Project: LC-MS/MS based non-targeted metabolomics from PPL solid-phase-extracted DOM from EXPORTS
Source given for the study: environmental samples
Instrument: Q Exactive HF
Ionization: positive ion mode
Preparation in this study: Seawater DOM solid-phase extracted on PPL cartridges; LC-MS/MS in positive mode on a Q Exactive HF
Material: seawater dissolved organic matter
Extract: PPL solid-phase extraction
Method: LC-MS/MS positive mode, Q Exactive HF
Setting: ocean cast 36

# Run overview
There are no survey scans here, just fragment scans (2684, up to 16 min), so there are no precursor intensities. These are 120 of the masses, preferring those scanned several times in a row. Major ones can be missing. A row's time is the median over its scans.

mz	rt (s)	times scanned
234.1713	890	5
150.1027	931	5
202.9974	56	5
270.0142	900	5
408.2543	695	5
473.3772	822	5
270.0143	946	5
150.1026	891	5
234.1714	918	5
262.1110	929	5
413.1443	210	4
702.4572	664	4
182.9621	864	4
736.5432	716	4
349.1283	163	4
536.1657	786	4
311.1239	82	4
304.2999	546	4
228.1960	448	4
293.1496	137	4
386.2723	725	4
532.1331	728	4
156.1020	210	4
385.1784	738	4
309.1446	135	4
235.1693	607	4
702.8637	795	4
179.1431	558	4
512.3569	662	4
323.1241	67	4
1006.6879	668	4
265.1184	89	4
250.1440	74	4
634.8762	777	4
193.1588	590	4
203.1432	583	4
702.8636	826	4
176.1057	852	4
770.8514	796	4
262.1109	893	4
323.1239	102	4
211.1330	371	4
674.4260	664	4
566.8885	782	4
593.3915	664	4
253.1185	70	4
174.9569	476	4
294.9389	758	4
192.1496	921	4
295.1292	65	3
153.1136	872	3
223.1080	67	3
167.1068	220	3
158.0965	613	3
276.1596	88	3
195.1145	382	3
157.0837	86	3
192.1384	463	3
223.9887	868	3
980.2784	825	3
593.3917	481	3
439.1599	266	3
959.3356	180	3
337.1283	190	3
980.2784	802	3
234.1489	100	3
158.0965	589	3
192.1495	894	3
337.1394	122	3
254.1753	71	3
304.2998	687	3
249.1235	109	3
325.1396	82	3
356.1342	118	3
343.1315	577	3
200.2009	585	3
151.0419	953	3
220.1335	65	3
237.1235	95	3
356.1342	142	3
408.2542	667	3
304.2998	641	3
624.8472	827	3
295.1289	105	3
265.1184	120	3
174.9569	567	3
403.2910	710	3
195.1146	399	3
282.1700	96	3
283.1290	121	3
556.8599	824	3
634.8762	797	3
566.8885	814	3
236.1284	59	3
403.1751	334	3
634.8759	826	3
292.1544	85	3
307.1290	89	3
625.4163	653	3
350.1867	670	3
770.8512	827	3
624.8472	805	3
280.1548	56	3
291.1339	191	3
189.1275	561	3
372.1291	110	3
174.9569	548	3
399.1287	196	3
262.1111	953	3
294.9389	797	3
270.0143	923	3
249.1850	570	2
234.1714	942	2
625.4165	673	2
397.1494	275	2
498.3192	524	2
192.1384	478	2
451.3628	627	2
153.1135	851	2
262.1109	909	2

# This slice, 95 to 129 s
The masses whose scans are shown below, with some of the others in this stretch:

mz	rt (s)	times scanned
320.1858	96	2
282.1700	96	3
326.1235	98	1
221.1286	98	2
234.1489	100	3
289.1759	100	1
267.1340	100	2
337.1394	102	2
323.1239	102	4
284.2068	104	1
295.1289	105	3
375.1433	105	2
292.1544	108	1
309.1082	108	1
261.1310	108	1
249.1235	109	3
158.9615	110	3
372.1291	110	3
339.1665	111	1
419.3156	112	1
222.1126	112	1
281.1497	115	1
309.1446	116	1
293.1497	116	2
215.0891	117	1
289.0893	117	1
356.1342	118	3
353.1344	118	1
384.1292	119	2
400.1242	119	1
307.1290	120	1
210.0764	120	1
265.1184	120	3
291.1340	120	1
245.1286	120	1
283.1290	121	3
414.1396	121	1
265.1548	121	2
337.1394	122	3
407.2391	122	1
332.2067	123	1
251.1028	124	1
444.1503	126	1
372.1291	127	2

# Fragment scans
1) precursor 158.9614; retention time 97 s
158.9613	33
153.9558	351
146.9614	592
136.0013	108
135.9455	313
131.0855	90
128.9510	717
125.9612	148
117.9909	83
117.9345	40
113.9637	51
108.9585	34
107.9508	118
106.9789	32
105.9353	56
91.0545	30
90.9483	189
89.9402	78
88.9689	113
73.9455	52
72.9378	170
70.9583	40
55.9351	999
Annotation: Reads as salt cluster ion.

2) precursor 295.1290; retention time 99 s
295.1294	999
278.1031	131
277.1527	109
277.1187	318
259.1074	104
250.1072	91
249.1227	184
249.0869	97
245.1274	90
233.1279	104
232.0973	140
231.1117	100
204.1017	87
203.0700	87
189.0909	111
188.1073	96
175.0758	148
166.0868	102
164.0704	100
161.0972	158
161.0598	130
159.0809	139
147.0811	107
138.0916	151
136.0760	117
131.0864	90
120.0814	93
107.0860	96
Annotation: [M+H]+ of C14H18N2O5; best candidate, uncertain: NC(=O)CCC(NC(Cc1ccccc1)C(=O)O)C(=O)O.
Possible structures for C14H18N2O5 [M+H]+ (probability): NC(=O)CCC(NC(Cc1ccccc1)C(=O)O)C(=O)O 0.50; Glutamylphenylalanine, NC(CCC(=O)NC(Cc1ccccc1)C(=O)O)C(=O)O 0.12; none of these 0.38
Peak assignments: m/z 295.1294 C14H19N2O5+ precursor; m/z 278.1031 C14H16NO5+ (NH3 lost); m/z 277.1187 C14H17N2O4+ (H2O lost); m/z 249.0869 C12H13N2O4+ (C2H6O lost); m/z 232.0973 C13H14NO3+ (CH5NO2 lost); m/z 204.1017 C12H14NO2+ (C2H5NO3 lost); m/z 203.0700 C12H11O3+ (C2H8N2O2 lost); m/z 189.0909 C12H13O2+ (C2H6N2O3 lost); m/z 188.1073 C12H14NO+ (C2H5NO4 lost); m/z 175.0758 C11H11O2+ (C3H8N2O3 lost); m/z 166.0868 C9H12NO2+ (C5H7NO3 lost); m/z 164.0704 C9H10NO2+ (C5H9NO3 lost); m/z 161.0972 C11H13O+ (C3H6N2O4 lost); m/z 161.0598 C10H9O2+ (C4H10N2O3 lost); m/z 159.0809 C11H11O+ (C3H8N2O4 lost); m/z 147.0811 C10H11O+ (C4H8N2O4 lost); m/z 138.0916 C8H12NO+ (C6H7NO4 lost); m/z 136.0760 C8H10NO+ (C6H9NO4 lost); m/z 131.0864 C10H11+ (C4H8N2O5 lost); m/z 120.0814 C8H10N+ (C6H9NO5 lost); m/z 107.0860 C8H11+ (C6H8N2O5 lost)

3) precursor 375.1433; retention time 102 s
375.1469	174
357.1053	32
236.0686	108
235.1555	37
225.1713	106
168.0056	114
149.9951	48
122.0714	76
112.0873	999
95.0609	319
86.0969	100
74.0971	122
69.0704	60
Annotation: Small ions: 122.0714 C6H8N3+, 112.0873 C5H10N3+, 95.0609 C5H7N2+, 86.0969 C5H12N+, 74.0971 C4H12N+, 69.0704 C5H9+. No confident formula. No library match.

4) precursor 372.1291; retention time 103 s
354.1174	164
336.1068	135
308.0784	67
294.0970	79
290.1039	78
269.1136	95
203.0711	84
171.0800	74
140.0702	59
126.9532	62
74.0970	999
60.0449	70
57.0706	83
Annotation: Composition C16H22NO9+; not identified further. This scan alone may not settle the call.
Peak assignments: m/z 308.0784 C14H14NO7+; m/z 290.1039 C15H16NO5+; m/z 203.0711 C12H11O3+ (C4H11NO6 lost); m/z 171.0800 C12H11O+; m/z 140.0702 C7H10NO2+; m/z 74.0970 C4H12N+; m/z 60.0449 C2H6NO+; m/z 57.0706 C4H9+

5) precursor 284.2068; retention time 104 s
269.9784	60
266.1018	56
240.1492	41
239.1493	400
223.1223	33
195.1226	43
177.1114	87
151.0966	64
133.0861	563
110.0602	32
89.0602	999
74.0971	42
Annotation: [M+NH4]+ of C12H26O6; best candidate, uncertain: 3,6,9,12,15-Pentaoxaheptadecan-1-ol, CCOCCOCCOCCOCCOCCO. Class: Organooxygen compounds.
Possible structures for C12H26O6 [M+NH4]+ (probability): 3,6,9,12,15-Pentaoxaheptadecan-1-ol, CCOCCOCCOCCOCCOCCO 0.53; none of these 0.47
Peak assignments: m/z 239.1493 C10H23O6+ (C2H7N lost); m/z 195.1226 C8H19O5+ (C4H11NO lost); m/z 151.0966 C6H15O4+ (C6H15NO2 lost); m/z 133.0861 C6H13O3+; m/z 89.0602 C4H9O2+

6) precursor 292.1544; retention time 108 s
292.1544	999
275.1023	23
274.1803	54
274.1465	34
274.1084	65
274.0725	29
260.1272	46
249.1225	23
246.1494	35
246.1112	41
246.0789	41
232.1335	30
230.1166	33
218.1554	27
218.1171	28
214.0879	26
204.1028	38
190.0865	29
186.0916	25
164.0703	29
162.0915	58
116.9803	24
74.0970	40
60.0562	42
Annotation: Best ion formula, uncertain: C16H22NO4+.

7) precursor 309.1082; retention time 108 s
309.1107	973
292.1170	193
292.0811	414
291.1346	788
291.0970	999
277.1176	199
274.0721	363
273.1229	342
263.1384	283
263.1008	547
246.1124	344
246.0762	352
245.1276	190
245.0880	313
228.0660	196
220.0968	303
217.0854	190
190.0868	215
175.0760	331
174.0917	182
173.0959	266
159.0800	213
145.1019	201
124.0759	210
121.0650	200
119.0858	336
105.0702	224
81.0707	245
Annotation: Best ion formula, uncertain: C14H17N2O6+.

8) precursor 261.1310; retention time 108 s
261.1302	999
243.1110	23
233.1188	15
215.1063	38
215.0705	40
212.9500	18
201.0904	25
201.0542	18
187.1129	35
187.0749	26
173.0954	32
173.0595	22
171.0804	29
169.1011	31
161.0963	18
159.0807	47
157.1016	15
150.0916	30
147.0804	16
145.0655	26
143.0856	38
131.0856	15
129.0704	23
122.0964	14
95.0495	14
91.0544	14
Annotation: Composition C10H22NaO6+; not identified further. Another ion of the same compound would help confirm this.

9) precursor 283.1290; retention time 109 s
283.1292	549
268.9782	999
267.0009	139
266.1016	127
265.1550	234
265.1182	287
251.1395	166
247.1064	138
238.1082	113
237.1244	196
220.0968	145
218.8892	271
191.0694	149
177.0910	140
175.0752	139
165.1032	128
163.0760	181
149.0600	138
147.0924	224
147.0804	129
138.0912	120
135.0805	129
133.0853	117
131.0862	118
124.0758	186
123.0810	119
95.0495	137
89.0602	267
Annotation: Best ion formula, uncertain: C13H19N2O5+.
Peak assignments: m/z 283.1292 C13H19N2O5+ precursor; m/z 265.1182 C13H17N2O4+ (H2O lost); m/z 238.1082 C12H16NO4+ (CH3NO lost); m/z 237.1244 C12H17N2O3+ (CH2O2 lost); m/z 220.0968 C12H14NO3+ (CH5NO2 lost); m/z 177.0910 C11H13O2+ (C2H6N2O3 lost); m/z 175.0752 C11H11O2+ (C2H8N2O3 lost); m/z 165.1032 C9H13N2O+ (C4H6O4 lost); m/z 163.0760 C10H11O2+ (C3H8N2O3 lost); m/z 149.0600 C9H9O2+ (C4H10N2O3 lost); m/z 147.0924 C9H11N2+ (C4H8O5 lost); m/z 147.0804 C10H11O+ (C3H8N2O4 lost); m/z 138.0912 C8H12NO+ (C5H7NO4 lost); m/z 135.0805 C9H11O+ (C4H8N2O4 lost); m/z 131.0862 C10H11+ (C3H8N2O5 lost); m/z 124.0758 C7H10NO+ (C6H9NO4 lost); m/z 123.0810 C8H11O+ (C5H8N2O4 lost); m/z 95.0495 C6H7O+ (C7H12N2O4 lost); m/z 89.0602 C4H9O2+ (C9H10N2O3 lost)

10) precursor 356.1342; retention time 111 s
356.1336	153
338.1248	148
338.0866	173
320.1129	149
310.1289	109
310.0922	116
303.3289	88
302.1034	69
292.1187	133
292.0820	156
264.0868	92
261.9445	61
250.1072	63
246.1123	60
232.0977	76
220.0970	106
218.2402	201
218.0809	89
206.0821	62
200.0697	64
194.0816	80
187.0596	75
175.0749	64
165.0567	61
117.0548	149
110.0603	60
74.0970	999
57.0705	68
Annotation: Likely formula C16H21NO8 ([M+H]+, ion C16H22NO8+). This scan alone may not settle the call.
Peak assignments: m/z 356.1336 C16H22NO8+ precursor; m/z 338.1248 C16H20NO7+ (H2O lost); m/z 310.1289 C15H20NO6+ (CH2O2 lost); m/z 302.1034 C16H16NO5+ (3 H2O lost); m/z 292.1187 C15H18NO5+ (CH2O2 + H2O lost); m/z 292.0820 C14H14NO6+; m/z 264.0868 C13H14NO5+ (C3H8O3 lost); m/z 250.1072 C13H16NO4+ (C3H6O4 lost); m/z 232.0977 C13H14NO3+ (C3H8O5 lost); m/z 220.0970 C12H14NO3+ (C4H8O5 lost); m/z 218.0809 C12H12NO3+ (C4H10O5 lost); m/z 206.0821 C11H12NO3+ (C5H10O5 lost); m/z 194.0816 C10H12NO3+ (C6H10O5 lost); m/z 117.0548 C5H9O3+; m/z 110.0603 C6H8NO+; m/z 74.0970 C4H12N+; m/z 57.0705 C4H9+

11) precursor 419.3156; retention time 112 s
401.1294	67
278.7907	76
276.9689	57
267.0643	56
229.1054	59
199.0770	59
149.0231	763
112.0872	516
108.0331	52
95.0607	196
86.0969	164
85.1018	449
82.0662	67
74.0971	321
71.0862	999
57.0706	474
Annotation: Small ions: 112.0872 C5H10N3+, 95.0607 C5H7N2+, 86.0969 C5H12N+, 85.1018 C6H13+, 74.0971 C4H12N+, 71.0862 C5H11+. Commonly read as 86.0969 (leucine or isoleucine immonium), though other structures fit. No confident formula. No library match.

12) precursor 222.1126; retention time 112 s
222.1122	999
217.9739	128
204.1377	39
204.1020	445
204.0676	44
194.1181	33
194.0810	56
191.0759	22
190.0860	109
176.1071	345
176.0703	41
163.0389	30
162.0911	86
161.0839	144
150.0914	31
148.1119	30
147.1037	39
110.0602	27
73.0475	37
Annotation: Likely formula C12H15NO3 ([M+H]+, ion C12H16NO3+).
Peak assignments: m/z 222.1122 C12H16NO3+ precursor; m/z 204.1020 C12H14NO2+ (H2O lost); m/z 194.1181 C11H16NO2+ (CO lost); m/z 194.0810 C10H12NO3+ (C2H4 lost); m/z 190.0860 C11H12NO2+ (CH4O lost); m/z 176.1071 C11H14NO+ (CH2O2 lost); m/z 176.0703 C10H10NO2+ (C2H6O lost); m/z 163.0389 C9H7O3+ (C3H9N lost); m/z 162.0911 C10H12NO+ (C2H4O2 lost); m/z 161.0839 C10H11NO+•; m/z 150.0914 C9H12NO+ (C3H4O2 lost); m/z 148.1119 C10H14N+ (C2H2O3 lost); m/z 110.0602 C6H8NO+ (C6H8O2 lost)

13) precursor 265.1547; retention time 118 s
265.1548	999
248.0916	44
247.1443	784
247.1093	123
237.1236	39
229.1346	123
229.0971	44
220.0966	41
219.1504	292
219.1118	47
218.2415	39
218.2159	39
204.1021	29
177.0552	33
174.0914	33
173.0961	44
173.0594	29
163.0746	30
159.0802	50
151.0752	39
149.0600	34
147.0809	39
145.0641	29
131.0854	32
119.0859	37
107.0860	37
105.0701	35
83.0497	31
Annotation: Composition C14H21N2O3+; not identified further.
Peak assignments: m/z 265.1548 C14H21N2O3+ precursor; m/z 247.1443 C14H19N2O2+ (H2O lost); m/z 237.1236 C12H17N2O3+ (C2H4 lost); m/z 229.1346 C14H17N2O+ (2 H2O lost); m/z 220.0966 C12H14NO3+ (C2H7N lost); m/z 219.1504 C13H19N2O+ (CH2O2 lost); m/z 177.0552 C10H9O3+ (C4H12N2 lost); m/z 174.0914 C11H12NO+ (C3H9NO2 lost); m/z 173.0961 C12H13O+ (C2H8N2O2 lost); m/z 159.0802 C11H11O+ (C3H10N2O2 lost); m/z 151.0752 C9H11O2+ (C5H10N2O lost); m/z 149.0600 C9H9O2+ (C5H12N2O lost); m/z 147.0809 C10H11O+ (C4H10N2O2 lost); m/z 131.0854 C10H11+ (C4H10N2O3 lost); m/z 119.0859 C9H11+ (C5H10N2O3 lost); m/z 107.0860 C8H11+ (C6H10N2O3 lost); m/z 105.0701 C8H9+ (C6H12N2O3 lost)

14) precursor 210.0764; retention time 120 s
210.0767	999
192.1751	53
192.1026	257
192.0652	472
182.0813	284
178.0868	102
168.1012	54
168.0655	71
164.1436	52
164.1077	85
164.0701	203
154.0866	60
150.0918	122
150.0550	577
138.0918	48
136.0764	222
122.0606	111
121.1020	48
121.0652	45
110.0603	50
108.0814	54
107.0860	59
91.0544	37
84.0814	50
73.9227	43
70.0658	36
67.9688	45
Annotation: Likely formula C10H11NO4 ([M+H]+, ion C10H12NO4+).
Peak assignments: m/z 210.0767 C10H12NO4+ precursor; m/z 192.0652 C10H10NO3+ (H2O lost); m/z 182.0813 C9H12NO3+ (CO lost); m/z 168.0655 C8H10NO3+ (C2H2O lost); m/z 154.0866 C8H12NO2+ (C2O2 lost); m/z 150.0550 C8H8NO2+ (C2H4O2 lost); m/z 138.0918 C8H12NO+ (C2O3 lost); m/z 136.0764 C8H10NO+ (C2H2O3 lost); m/z 122.0606 C7H8NO+ (C3H4O3 lost); m/z 121.0652 C8H9O+ (C2H3NO3 lost); m/z 110.0603 C6H8NO+ (C4H4O3 lost); m/z 108.0814 C7H10N+ (C3H2O4 lost); m/z 107.0860 C8H11+ (C2HNO4 lost); m/z 91.0544 C7H7+ (C3H5NO4 lost); m/z 70.0658 C4H8N+ (C6H4O4 lost)

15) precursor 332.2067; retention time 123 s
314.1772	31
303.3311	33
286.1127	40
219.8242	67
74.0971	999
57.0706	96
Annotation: Small ions: 74.0971 C4H12N+. Formula candidates: C16H30NO6+, score 0.27. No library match.

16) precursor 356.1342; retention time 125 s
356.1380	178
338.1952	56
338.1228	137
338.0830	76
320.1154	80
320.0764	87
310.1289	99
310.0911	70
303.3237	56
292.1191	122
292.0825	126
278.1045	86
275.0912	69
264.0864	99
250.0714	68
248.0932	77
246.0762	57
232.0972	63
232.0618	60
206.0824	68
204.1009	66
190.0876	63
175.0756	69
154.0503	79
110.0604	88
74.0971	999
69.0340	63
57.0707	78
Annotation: Composition C16H22NO8+; not identified further.
Peak assignments: m/z 356.1380 C16H22NO8+ precursor; m/z 310.1289 C15H20NO6+ (CH2O2 lost); m/z 292.1191 C15H18NO5+ (CH2O2 + H2O lost); m/z 292.0825 C14H14NO6+; m/z 250.0714 C12H12NO5+ (C4H10O3 lost); m/z 248.0932 C13H14NO4+ (C3H8O4 lost); m/z 246.0762 C13H12NO4+; m/z 232.0972 C13H14NO3+ (C3H8O5 lost); m/z 206.0824 C11H12NO3+ (C5H10O5 lost); m/z 190.0876 C11H12NO2+ (C5H10O6 lost); m/z 175.0756 C11H11O2+ (C5H11NO6 lost); m/z 154.0503 C7H8NO3+; m/z 110.0604 C6H8NO+; m/z 74.0971 C4H12N+; m/z 69.0340 C4H5O+; m/z 57.0707 C4H9+

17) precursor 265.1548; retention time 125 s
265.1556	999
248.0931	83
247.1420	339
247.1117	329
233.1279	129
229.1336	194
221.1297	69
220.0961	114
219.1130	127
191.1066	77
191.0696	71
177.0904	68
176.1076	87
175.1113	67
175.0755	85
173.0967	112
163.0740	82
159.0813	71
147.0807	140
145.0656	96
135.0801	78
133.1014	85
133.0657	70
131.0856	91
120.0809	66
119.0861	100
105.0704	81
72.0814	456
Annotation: Composition C14H21N2O3+; not identified further.
Peak assignments: m/z 265.1556 C14H21N2O3+ precursor; m/z 229.1336 C14H17N2O+ (2 H2O lost); m/z 221.1297 C12H17N2O2+ (C2H4O lost); m/z 219.1130 C12H15N2O2+ (C2H6O lost); m/z 191.1066 C12H15O2+ (C2H6N2O lost); m/z 176.1076 C11H14NO+ (C3H7NO2 lost); m/z 175.1113 C12H15O+ (C2H6N2O2 lost); m/z 175.0755 C11H11O2+ (C3H10N2O lost); m/z 173.0967 C12H13O+ (C2H8N2O2 lost); m/z 159.0813 C11H11O+ (C3H10N2O2 lost); m/z 147.0807 C10H11O+ (C4H10N2O2 lost); m/z 145.0656 C10H9O+ (C4H12N2O2 lost); m/z 135.0801 C9H11O+ (C5H10N2O2 lost); m/z 133.1014 C10H13+ (C4H8N2O3 lost); m/z 133.0657 C9H9O+ (C5H12N2O2 lost); m/z 131.0856 C10H11+ (C4H10N2O3 lost); m/z 120.0809 C8H10N+ (C6H11NO3 lost); m/z 119.0861 C9H11+ (C5H10N2O3 lost); m/z 105.0704 C8H9+ (C6H12N2O3 lost); m/z 72.0814 C4H10N+ (C10H11NO3 lost)

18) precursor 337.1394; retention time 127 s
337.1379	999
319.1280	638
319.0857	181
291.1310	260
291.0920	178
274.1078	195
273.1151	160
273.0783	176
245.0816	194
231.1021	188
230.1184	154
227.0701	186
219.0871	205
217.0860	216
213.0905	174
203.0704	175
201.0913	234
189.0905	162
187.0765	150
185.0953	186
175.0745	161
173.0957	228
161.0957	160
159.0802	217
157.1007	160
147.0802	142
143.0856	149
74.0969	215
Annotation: Small ions: 143.0856 C11H11+, 74.0969 C4H12N+. No confident formula. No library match.

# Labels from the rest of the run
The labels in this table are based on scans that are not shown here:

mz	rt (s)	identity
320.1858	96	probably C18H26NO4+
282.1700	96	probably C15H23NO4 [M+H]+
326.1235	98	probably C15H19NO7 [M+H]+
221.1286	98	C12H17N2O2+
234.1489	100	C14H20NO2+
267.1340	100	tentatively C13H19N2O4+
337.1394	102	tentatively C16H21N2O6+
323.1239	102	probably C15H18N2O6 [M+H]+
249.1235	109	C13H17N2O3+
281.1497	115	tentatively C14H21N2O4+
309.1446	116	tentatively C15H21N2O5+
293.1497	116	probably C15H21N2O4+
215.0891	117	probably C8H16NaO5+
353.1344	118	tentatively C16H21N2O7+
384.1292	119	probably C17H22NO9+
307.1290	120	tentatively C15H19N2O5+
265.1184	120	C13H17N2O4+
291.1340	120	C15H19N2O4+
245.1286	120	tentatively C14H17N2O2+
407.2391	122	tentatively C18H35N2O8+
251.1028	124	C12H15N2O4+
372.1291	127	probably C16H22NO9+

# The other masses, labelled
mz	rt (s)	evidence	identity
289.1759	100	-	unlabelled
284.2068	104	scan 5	tentatively 3,6,9,12,15-Pentaoxaheptadecan-1-ol, C12H26O6 [M+NH4]+, usually a lab contaminant
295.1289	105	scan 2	tentatively NC(=O)CCC(NC(Cc1ccccc1)C(=O)O)C(=O)O, C14H18N2O5 [M+H]+
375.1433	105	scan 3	unlabelled
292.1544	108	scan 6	tentatively C16H22NO4+
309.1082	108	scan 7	tentatively C14H17N2O6+
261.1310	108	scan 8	probably C10H22NaO6+
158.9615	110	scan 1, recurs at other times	probably a salt cluster ion (perhaps background, or a peak's tail)
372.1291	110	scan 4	probably C16H22NO9+
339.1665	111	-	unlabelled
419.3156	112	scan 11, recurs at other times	unlabelled (perhaps background, or a peak's tail)
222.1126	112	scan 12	probably C12H15NO3 [M+H]+
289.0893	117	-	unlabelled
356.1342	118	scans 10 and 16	probably C16H21NO8 [M+H]+
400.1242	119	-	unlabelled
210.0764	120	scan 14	probably C10H11NO4 [M+H]+
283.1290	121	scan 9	tentatively C13H19N2O5+
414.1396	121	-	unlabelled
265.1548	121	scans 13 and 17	C14H21N2O3+
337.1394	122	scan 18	unlabelled
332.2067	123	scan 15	unlabelled
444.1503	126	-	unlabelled